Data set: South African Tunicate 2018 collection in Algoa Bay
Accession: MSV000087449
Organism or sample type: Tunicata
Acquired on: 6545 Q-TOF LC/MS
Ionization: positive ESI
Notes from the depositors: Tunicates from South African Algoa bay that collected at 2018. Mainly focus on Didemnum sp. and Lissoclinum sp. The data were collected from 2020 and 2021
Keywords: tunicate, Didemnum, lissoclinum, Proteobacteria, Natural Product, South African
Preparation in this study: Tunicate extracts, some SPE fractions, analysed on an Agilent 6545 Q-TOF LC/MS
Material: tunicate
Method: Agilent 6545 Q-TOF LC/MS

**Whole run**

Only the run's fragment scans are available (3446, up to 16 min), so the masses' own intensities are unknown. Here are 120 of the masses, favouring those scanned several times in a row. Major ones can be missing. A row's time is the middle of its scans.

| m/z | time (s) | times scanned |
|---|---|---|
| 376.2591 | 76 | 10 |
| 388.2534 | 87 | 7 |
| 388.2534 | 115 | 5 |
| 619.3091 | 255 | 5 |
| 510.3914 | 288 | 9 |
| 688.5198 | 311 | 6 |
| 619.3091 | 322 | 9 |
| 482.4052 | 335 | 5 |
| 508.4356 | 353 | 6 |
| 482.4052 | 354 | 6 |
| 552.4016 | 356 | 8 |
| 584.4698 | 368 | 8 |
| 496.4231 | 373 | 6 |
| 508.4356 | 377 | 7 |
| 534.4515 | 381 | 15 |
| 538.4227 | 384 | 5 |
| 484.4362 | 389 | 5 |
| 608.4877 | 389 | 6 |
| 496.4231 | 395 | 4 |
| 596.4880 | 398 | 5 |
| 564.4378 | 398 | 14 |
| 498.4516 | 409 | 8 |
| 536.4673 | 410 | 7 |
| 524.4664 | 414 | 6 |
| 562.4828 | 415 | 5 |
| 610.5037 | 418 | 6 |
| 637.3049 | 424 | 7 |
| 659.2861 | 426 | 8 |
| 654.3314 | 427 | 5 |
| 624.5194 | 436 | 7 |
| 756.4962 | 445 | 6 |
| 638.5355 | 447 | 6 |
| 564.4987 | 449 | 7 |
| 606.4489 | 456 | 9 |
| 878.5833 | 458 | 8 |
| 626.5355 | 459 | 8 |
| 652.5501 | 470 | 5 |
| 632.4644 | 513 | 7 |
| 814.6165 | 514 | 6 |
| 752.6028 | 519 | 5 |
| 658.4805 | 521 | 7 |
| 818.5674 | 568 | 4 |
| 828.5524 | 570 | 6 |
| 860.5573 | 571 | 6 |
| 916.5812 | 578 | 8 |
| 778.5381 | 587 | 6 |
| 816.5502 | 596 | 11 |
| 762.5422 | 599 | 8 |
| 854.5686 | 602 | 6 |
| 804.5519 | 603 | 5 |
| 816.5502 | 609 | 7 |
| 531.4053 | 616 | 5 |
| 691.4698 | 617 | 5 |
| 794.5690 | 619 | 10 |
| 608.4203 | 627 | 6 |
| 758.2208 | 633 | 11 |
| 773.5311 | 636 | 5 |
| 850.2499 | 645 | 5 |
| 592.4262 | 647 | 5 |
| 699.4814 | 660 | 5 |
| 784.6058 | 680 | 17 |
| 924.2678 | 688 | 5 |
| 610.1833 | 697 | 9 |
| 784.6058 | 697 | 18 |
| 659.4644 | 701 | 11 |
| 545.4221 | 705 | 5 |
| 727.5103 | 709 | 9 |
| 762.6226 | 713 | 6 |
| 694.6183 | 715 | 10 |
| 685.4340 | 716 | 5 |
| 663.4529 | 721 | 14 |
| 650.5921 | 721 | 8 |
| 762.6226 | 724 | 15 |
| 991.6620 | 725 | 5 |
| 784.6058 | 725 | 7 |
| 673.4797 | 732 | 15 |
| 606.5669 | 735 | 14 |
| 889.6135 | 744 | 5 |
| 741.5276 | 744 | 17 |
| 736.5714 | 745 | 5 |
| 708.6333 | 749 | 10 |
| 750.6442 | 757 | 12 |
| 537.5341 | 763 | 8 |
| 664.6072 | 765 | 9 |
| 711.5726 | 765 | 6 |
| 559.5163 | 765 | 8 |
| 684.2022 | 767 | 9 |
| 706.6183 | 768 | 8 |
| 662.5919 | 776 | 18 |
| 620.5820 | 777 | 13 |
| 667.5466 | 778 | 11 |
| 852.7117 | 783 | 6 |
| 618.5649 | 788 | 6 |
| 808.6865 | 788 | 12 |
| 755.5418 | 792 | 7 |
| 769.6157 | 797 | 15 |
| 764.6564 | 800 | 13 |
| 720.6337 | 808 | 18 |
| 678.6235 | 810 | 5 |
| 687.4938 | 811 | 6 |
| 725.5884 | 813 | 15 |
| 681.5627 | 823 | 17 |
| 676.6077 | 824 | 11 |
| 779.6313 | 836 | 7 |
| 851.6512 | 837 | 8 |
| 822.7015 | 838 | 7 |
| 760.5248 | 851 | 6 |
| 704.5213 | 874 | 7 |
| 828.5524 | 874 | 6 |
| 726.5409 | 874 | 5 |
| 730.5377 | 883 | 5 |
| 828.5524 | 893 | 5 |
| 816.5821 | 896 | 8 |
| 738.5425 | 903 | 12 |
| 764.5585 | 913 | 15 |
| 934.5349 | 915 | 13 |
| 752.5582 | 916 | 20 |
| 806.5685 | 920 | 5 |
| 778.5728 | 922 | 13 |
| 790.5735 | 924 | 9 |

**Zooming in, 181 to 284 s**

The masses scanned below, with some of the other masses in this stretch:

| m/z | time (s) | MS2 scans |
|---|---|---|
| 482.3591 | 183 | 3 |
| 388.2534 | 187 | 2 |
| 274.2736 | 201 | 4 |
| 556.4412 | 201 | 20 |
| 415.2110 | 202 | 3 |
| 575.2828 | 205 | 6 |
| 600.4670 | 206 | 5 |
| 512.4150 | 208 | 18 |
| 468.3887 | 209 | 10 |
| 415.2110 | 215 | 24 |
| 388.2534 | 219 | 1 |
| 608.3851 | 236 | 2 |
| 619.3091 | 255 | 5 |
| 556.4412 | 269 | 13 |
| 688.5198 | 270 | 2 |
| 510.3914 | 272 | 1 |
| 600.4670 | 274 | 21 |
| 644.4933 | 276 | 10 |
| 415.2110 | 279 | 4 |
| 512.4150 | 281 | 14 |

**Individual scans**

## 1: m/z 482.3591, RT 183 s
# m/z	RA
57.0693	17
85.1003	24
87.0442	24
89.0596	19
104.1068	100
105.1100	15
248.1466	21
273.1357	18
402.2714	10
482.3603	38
Probably LPC O-16:0, C24H52NO6P, as [M+H]+. A better scan would help confirm this. (p = 0.81).
Peak formulas, by exact mass: 482.3603 = precursor; 104.1068 = C5H14NO+; 87.0442 = C4H7O2+; 85.1003 = C6H13+; 57.0693 = C4H9+

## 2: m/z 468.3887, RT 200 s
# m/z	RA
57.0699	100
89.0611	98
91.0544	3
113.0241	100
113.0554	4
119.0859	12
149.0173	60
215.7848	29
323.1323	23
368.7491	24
Ion formula probably C24H54NO7+.

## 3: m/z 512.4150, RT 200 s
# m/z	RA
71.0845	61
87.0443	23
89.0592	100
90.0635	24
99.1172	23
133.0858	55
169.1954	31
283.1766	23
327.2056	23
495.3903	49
Ion C26H58NO8+, likely [M+NH4]+ of C26H54O8; structure open. (p = 0.79).
Peak formulas, by exact mass: 495.3903 = C26H55O8+; 283.1766 = C12H27O7+; 169.1954 = C12H25+; 133.0858 = C6H13O3+; 99.1172 = C7H15+; 89.0592 = C4H9O2+; 87.0443 = C4H7O2+; 71.0845 = C5H11+
Candidates for C26H54O8 [M+NH4]+, with the chance of each: Dodecylheptaglycol, CCCCCCCCCCCCOCCOCCOCCOCCOCCOCCOCCO (0.38); other (0.62)

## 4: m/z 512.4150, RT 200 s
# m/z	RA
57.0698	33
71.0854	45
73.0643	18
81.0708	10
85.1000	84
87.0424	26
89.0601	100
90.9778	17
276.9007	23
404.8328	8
[M+NH4]+ of C26H54O8; a weak lead is Dodecylheptaglycol, CCCCCCCCCCCCOCCOCCOCCOCCOCCOCCOCCO or something close to it. A better scan would help confirm this. (p = 0.58).
Peak formulas, by exact mass: 89.0601 = C4H9O2+; 81.0708 = C6H9+; 73.0643 = C4H9O+; 71.0854 = C5H11+; 57.0698 = C4H9+

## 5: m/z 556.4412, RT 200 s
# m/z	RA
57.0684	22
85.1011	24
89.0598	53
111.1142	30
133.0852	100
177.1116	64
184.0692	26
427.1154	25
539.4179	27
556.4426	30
[M+NH4]+ of C28H58O9; probably Octaethylene glycol monododecyl ether, CCCCCCCCCCCCOCCOCCOCCOCCOCCOCCOCCOCCO or a near isomer. (p = 0.74).
Peak formulas, by exact mass: 556.4426 = precursor; 539.4179 = C28H59O9+; 177.1116 = C8H17O4+; 133.0852 = C6H13O3+; 89.0598 = C4H9O2+; 85.1011 = C6H13+

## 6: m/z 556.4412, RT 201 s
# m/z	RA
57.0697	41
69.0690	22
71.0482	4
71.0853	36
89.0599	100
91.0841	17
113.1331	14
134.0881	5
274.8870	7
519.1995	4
[M+NH4]+ of C28H58O9; probably Octaethylene glycol monododecyl ether, CCCCCCCCCCCCOCCOCCOCCOCCOCCOCCOCCOCCO or a near isomer. (p = 0.71).
Peak formulas, by exact mass: 113.1331 = C8H17+; 89.0599 = C4H9O2+; 71.0853 = C5H11+; 71.0482 = C4H7O+; 69.0690 = C5H9+; 57.0697 = C4H9+

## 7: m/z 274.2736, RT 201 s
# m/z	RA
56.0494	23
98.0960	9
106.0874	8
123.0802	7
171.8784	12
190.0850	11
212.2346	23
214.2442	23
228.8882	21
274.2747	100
Ion formula probably C16H36NO2+.

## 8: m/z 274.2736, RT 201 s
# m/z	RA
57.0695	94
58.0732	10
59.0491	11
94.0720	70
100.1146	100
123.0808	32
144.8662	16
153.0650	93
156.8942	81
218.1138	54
Ion formula probably C16H36NO2+. Some main peaks are unassigned, so the spectrum may be mixed.

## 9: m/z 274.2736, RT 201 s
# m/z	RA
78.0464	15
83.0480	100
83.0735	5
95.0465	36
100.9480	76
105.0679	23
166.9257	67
Ion formula probably C16H36NO2+. Some main peaks are unassigned, so the spectrum may be mixed.

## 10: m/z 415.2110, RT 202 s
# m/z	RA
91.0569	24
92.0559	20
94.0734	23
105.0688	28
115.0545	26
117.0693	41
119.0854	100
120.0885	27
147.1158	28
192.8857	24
Ion formula probably C24H31O6+. (p = 0.88).
Peak formulas, by exact mass: 147.1158 = C11H15+; 119.0854 = C9H11+; 117.0693 = C9H9+; 115.0545 = C9H7+; 105.0688 = C8H9+

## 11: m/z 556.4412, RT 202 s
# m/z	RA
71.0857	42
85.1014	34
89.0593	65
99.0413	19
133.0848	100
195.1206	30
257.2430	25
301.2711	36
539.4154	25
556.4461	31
Ion C28H62NO9+, likely [M+NH4]+ of C28H58O9; structure open.

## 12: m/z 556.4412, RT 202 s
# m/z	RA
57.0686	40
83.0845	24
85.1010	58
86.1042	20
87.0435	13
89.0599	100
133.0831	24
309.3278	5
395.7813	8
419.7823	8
[M+NH4]+ of C28H58O9; a weak lead is Octaethylene glycol monododecyl ether, CCCCCCCCCCCCOCCOCCOCCOCCOCCOCCOCCOCCO or something close to it. A better scan would help confirm this. (p = 0.66).
Peak formulas, by exact mass: 89.0599 = C4H9O2+; 87.0435 = C4H7O2+; 85.1010 = C6H13+; 83.0845 = C6H11+

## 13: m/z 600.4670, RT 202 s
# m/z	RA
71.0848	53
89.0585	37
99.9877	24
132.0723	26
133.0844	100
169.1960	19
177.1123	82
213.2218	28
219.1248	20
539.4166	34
Ion formula C30H66NO10+; adduct and structure open.

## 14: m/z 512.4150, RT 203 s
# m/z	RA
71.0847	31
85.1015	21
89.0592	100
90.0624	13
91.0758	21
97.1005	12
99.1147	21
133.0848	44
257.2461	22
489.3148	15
[M+NH4]+ of C26H54O8; a weak lead is Dodecylheptaglycol, CCCCCCCCCCCCOCCOCCOCCOCCOCCOCCOCCO or something close to it. (p = 0.58). Class: Organooxygen compounds.
Peak formulas, by exact mass: 257.2461 = C16H33O2+; 97.1005 = C7H13+; 91.0758 = C4H11O2+; 89.0592 = C4H9O2+; 85.1015 = C6H13+; 71.0847 = C5H11+

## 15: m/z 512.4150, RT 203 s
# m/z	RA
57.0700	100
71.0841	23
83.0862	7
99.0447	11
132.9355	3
Ion formula probably C26H58NO8+. (p = 0.62).
Peak formulas, by exact mass: 99.0447 = C5H7O2+; 83.0862 = C6H11+; 57.0700 = C4H9+
Candidates for C26H54O8 [M+NH4]+, with the chance of each: Dodecylheptaglycol, CCCCCCCCCCCCOCCOCCOCCOCCOCCOCCOCCO (0.34); other (0.66)

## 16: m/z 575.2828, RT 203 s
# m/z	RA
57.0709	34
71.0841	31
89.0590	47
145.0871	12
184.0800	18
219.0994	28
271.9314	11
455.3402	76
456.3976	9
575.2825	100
Ion formula probably C29H44NaO10+.

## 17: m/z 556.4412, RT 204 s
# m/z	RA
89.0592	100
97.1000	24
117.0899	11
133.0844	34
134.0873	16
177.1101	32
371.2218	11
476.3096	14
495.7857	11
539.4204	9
Ion formula C28H62NO9+; adduct and structure open. A better scan would help confirm this.

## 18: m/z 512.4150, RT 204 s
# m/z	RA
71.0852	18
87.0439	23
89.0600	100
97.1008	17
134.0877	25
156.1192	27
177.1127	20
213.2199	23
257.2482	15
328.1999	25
Ion C26H58NO8+, likely [M+NH4]+ of C26H54O8; structure open. (p = 0.74).
Peak formulas, by exact mass: 257.2482 = C16H33O2+; 177.1127 = C8H17O4+; 97.1008 = C7H13+; 89.0600 = C4H9O2+; 87.0439 = C4H7O2+; 71.0852 = C5H11+
Candidates for C26H54O8 [M+NH4]+, with the chance of each: Dodecylheptaglycol, CCCCCCCCCCCCOCCOCCOCCOCCOCCOCCOCCO (0.46); CCCCCCCOCCOCCOCCOCCOCCOCCOCCOCCCCC (0.03); other (0.51)

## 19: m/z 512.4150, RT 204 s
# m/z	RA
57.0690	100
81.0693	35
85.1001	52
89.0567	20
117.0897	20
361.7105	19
Ion C26H58NO8+, likely [M+NH4]+ of C26H54O8; structure open. A better scan would help confirm this. (p = 0.72).
Peak formulas, by exact mass: 85.1001 = C6H13+; 81.0693 = C6H9+; 57.0690 = C4H9+
Candidates for C26H54O8 [M+NH4]+, with the chance of each: Dodecylheptaglycol, CCCCCCCCCCCCOCCOCCOCCOCCOCCOCCOCCO (0.31); CCCCCCCOCCOCCOCCOCCOCCOCCOCCOCCCCC (0.03); other (0.66)

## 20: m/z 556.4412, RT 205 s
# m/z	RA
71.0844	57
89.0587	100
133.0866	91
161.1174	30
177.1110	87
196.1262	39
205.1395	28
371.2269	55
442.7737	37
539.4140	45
[M+NH4]+ of C28H58O9; probably Octaethylene glycol monododecyl ether, CCCCCCCCCCCCOCCOCCOCCOCCOCCOCCOCCOCCO or a near isomer.

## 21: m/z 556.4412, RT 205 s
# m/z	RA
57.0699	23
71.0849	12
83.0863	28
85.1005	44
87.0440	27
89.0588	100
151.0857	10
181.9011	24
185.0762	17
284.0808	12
[M+NH4]+ of C28H58O9; a weak lead is Octaethylene glycol monododecyl ether, CCCCCCCCCCCCOCCOCCOCCOCCOCCOCCOCCOCCO or something close to it. (p = 0.68).
Peak formulas, by exact mass: 89.0588 = C4H9O2+; 87.0440 = C4H7O2+; 85.1005 = C6H13+; 83.0863 = C6H11+; 71.0849 = C5H11+; 57.0699 = C4H9+

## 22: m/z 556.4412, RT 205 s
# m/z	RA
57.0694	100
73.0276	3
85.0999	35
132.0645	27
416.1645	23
Ion formula probably C28H62NO9+. (p = 0.64).
Peak formulas, by exact mass: 57.0694 = C4H9+

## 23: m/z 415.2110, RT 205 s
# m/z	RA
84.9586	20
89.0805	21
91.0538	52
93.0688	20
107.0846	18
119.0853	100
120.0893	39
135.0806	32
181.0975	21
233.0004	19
Ion C24H31O6+, likely [M+H]+ of C24H30O6; structure open.

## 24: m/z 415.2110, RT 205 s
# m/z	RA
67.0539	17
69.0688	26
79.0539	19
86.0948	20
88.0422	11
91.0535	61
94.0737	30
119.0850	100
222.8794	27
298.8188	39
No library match. No formula scored well. Low-mass fragments fit 119.0850 C9H11+, 91.0535 C7H7+, 79.0539 C6H7+, 67.0539 C5H7+. Possible markers: 91.0535 (benzyl or tropylium).

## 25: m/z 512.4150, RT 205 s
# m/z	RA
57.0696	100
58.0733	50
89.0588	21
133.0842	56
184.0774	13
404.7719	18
Ion formula probably C26H58NO8+.

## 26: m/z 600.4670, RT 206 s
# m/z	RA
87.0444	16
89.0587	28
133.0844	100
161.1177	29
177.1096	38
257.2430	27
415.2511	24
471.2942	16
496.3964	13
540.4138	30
Ion formula C30H66NO10+; adduct and structure open. Some main peaks are unassigned, so the spectrum may be mixed.

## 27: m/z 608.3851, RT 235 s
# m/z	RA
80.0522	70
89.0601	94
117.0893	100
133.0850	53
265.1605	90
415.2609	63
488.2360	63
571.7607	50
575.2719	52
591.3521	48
Ion formula probably C26H58NO14+. Some main peaks are unassigned, so the spectrum may be mixed.

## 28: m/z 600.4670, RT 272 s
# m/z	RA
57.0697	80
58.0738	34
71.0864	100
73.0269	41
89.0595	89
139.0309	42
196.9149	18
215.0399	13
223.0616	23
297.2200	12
Polidocanol, CCCCCCCCCCCCOCCOCCOCCOCCOCCOCCOCCOCCOCCO or a close isomer (C30H62O10, [M+NH4]+). (p = 1.00). Class: Organooxygen compounds.
Peak formulas, by exact mass: 297.2200 = C21H29O+; 215.0399 = C5H11O9+; 89.0595 = C4H9O2+; 71.0864 = C5H11+; 57.0697 = C4H9+
Candidates for C30H62O10 [M+NH4]+, with the chance of each: Polidocanol, CCCCCCCCCCCCOCCOCCOCCOCCOCCOCCOCCOCCOCCO (0.44); CCCCCCCCCCCCC(O)COCCOCCOCCOCCOCCOCCOCCOCCO (0.04); other (0.52)

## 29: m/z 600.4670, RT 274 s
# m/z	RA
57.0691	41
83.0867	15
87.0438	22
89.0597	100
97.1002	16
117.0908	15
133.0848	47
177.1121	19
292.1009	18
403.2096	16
Polidocanol, CCCCCCCCCCCCOCCOCCOCCOCCOCCOCCOCCOCCOCCO or a close isomer (C30H62O10, [M+NH4]+). (p = 0.91).
Peak formulas, by exact mass: 177.1121 = C8H17O4+; 117.0908 = C6H13O2+; 97.1002 = C7H13+; 89.0597 = C4H9O2+; 87.0438 = C4H7O2+; 57.0691 = C4H9+

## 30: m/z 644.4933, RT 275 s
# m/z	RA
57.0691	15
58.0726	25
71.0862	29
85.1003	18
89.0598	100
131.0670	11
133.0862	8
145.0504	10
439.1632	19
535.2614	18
Ion C32H70NO11+, likely [M+NH4]+ of C32H66O11; structure open. (p = 0.92).
Peak formulas, by exact mass: 145.0504 = C6H9O4+; 133.0862 = C6H13O3+; 89.0598 = C4H9O2+; 85.1003 = C6H13+; 71.0862 = C5H11+; 57.0691 = C4H9+
Candidates for C32H66O11 [M+NH4]+, with the chance of each: CCCCCCCCCCCCOCCOCCOCCOCCOCCOCCOCCOCCOCCOCCO (0.56); other (0.44)

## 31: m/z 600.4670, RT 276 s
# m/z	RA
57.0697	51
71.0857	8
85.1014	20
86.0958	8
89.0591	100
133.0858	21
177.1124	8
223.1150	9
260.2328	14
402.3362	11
Ion formula C30H66NO10+; adduct and structure open. (p = 0.94). Class: Organooxygen compounds.
Peak formulas, by exact mass: 177.1124 = C8H17O4+; 133.0858 = C6H13O3+; 89.0591 = C4H9O2+; 85.1014 = C6H13+; 71.0857 = C5H11+; 57.0697 = C4H9+

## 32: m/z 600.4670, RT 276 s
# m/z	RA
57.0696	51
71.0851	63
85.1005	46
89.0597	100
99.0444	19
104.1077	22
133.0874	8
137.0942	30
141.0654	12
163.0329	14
Ion formula C30H66NO10+; adduct and structure open. (p = 0.94).
Peak formulas, by exact mass: 99.0444 = C5H7O2+; 89.0597 = C4H9O2+; 85.1005 = C6H13+; 71.0851 = C5H11+; 57.0696 = C4H9+

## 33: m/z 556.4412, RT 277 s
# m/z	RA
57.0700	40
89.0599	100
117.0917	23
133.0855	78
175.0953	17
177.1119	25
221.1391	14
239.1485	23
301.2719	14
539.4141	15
Ion formula C28H62NO9+; adduct and structure open. (p = 1.00).
Peak formulas, by exact mass: 539.4141 = C28H59O9+; 301.2719 = C18H37O3+; 239.1485 = C10H23O6+; 221.1391 = C10H21O5+; 177.1119 = C8H17O4+; 133.0855 = C6H13O3+; 117.0917 = C6H13O2+; 89.0599 = C4H9O2+; 57.0700 = C4H9+

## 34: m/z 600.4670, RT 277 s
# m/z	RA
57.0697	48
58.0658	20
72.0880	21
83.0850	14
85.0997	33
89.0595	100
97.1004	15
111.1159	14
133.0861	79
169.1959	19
Ion formula C30H66NO10+; adduct and structure open. (p = 0.94).
Peak formulas, by exact mass: 169.1959 = C12H25+; 133.0861 = C6H13O3+; 111.1159 = C8H15+; 97.1004 = C7H13+; 89.0595 = C4H9O2+; 83.0850 = C6H11+; 57.0697 = C4H9+

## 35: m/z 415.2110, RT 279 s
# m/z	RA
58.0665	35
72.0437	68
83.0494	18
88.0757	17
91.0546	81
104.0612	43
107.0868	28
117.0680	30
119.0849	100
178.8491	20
Ion formula C24H31O6+; adduct and structure open. (p = 0.91).
Peak formulas, by exact mass: 119.0849 = C9H11+; 104.0612 = C8H8+•; 91.0546 = C7H7+; 83.0494 = C5H7O+
Candidates, with the chance of each: Schizandrin, COc1cc2c(c(OC)c1OC)-c1c(cc(OC)c(OC)c1OC)CC(C)(O)C(C)C2 as [M+H-H2O]+ (0.17); CCc1ccc(C2OC3COC(c4ccc(CC)cc4)OC3C(C(O)CO)O2)cc1 as [M+H]+ (0.08); other (0.75)

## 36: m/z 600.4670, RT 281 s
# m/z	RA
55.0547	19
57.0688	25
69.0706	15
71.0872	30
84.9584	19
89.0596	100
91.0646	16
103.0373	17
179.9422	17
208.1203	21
Polidocanol, CCCCCCCCCCCCOCCOCCOCCOCCOCCOCCOCCOCCOCCO or a close isomer (C30H62O10, [M+NH4]+). (p = 1.00).
Peak formulas, by exact mass: 89.0596 = C4H9O2+; 69.0706 = C5H9+; 57.0688 = C4H9+; 55.0547 = C4H7+
Candidates for C30H62O10 [M+NH4]+, with the chance of each: Polidocanol, CCCCCCCCCCCCOCCOCCOCCOCCOCCOCCOCCOCCOCCO (0.44); other (0.56)

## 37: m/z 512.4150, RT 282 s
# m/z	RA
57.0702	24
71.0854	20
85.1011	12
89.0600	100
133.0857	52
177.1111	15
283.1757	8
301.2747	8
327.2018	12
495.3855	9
Ion formula C26H58NO8+; adduct and structure open. (p = 1.00). Class: Organooxygen compounds.
Peak formulas, by exact mass: 327.2018 = C14H31O8+; 283.1757 = C12H27O7+; 177.1111 = C8H17O4+; 133.0857 = C6H13O3+; 89.0600 = C4H9O2+; 85.1011 = C6H13+; 71.0854 = C5H11+; 57.0702 = C4H9+

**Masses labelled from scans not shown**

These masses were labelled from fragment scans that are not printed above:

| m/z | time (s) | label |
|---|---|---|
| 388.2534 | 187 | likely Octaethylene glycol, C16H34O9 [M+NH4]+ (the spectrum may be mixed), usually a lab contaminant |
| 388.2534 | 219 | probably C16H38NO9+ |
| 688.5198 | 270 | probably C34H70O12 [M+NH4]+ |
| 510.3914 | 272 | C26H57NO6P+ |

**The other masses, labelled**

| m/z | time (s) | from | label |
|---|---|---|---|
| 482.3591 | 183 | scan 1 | likely LPC O-16:0, C24H52NO6P [M+H]+ |
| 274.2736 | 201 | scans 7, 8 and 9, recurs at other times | tentatively C16H36NO2+ (perhaps background, or a peak's tail) |
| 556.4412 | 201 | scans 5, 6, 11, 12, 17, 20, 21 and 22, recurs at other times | likely Octaethylene glycol monododecyl ether or an isomer, C28H58O9 [M+NH4]+, usually a lab contaminant (perhaps background, or a peak's tail) |
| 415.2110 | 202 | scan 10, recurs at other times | tentatively C24H31O6+ (perhaps background, or a peak's tail) |
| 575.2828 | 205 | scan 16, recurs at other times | tentatively C29H44NaO10+ (perhaps background, or a peak's tail) |
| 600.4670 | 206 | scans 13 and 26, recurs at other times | probably C30H66NO10+ (perhaps background, or a peak's tail) |
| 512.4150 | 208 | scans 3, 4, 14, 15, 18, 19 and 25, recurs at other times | tentatively Dodecylheptaglycol or an isomer, C26H54O8 [M+NH4]+, usually a lab contaminant (perhaps background, or a peak's tail) |
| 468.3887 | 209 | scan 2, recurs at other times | tentatively C24H54NO7+ (perhaps background, or a peak's tail) |
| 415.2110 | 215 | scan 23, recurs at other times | probably C24H30O6 [M+H]+ (perhaps background, or a peak's tail) |
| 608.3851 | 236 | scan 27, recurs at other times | tentatively C26H58NO14+ (the spectrum may be mixed) (perhaps background, or a peak's tail) |
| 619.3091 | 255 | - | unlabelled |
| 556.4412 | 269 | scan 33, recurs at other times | C28H62NO9+ (perhaps background, or a peak's tail) |
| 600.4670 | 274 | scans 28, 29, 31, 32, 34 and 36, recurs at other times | Polidocanol or an isomer, C30H62O10 [M+NH4]+, usually a lab contaminant (perhaps background, or a peak's tail) |
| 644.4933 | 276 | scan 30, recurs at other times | probably C32H66O11 [M+NH4]+ (perhaps background, or a peak's tail) |
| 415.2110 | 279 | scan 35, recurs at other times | C24H31O6+ (perhaps background, or a peak's tail) |
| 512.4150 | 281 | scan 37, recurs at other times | C26H58NO8+ (perhaps background, or a peak's tail) |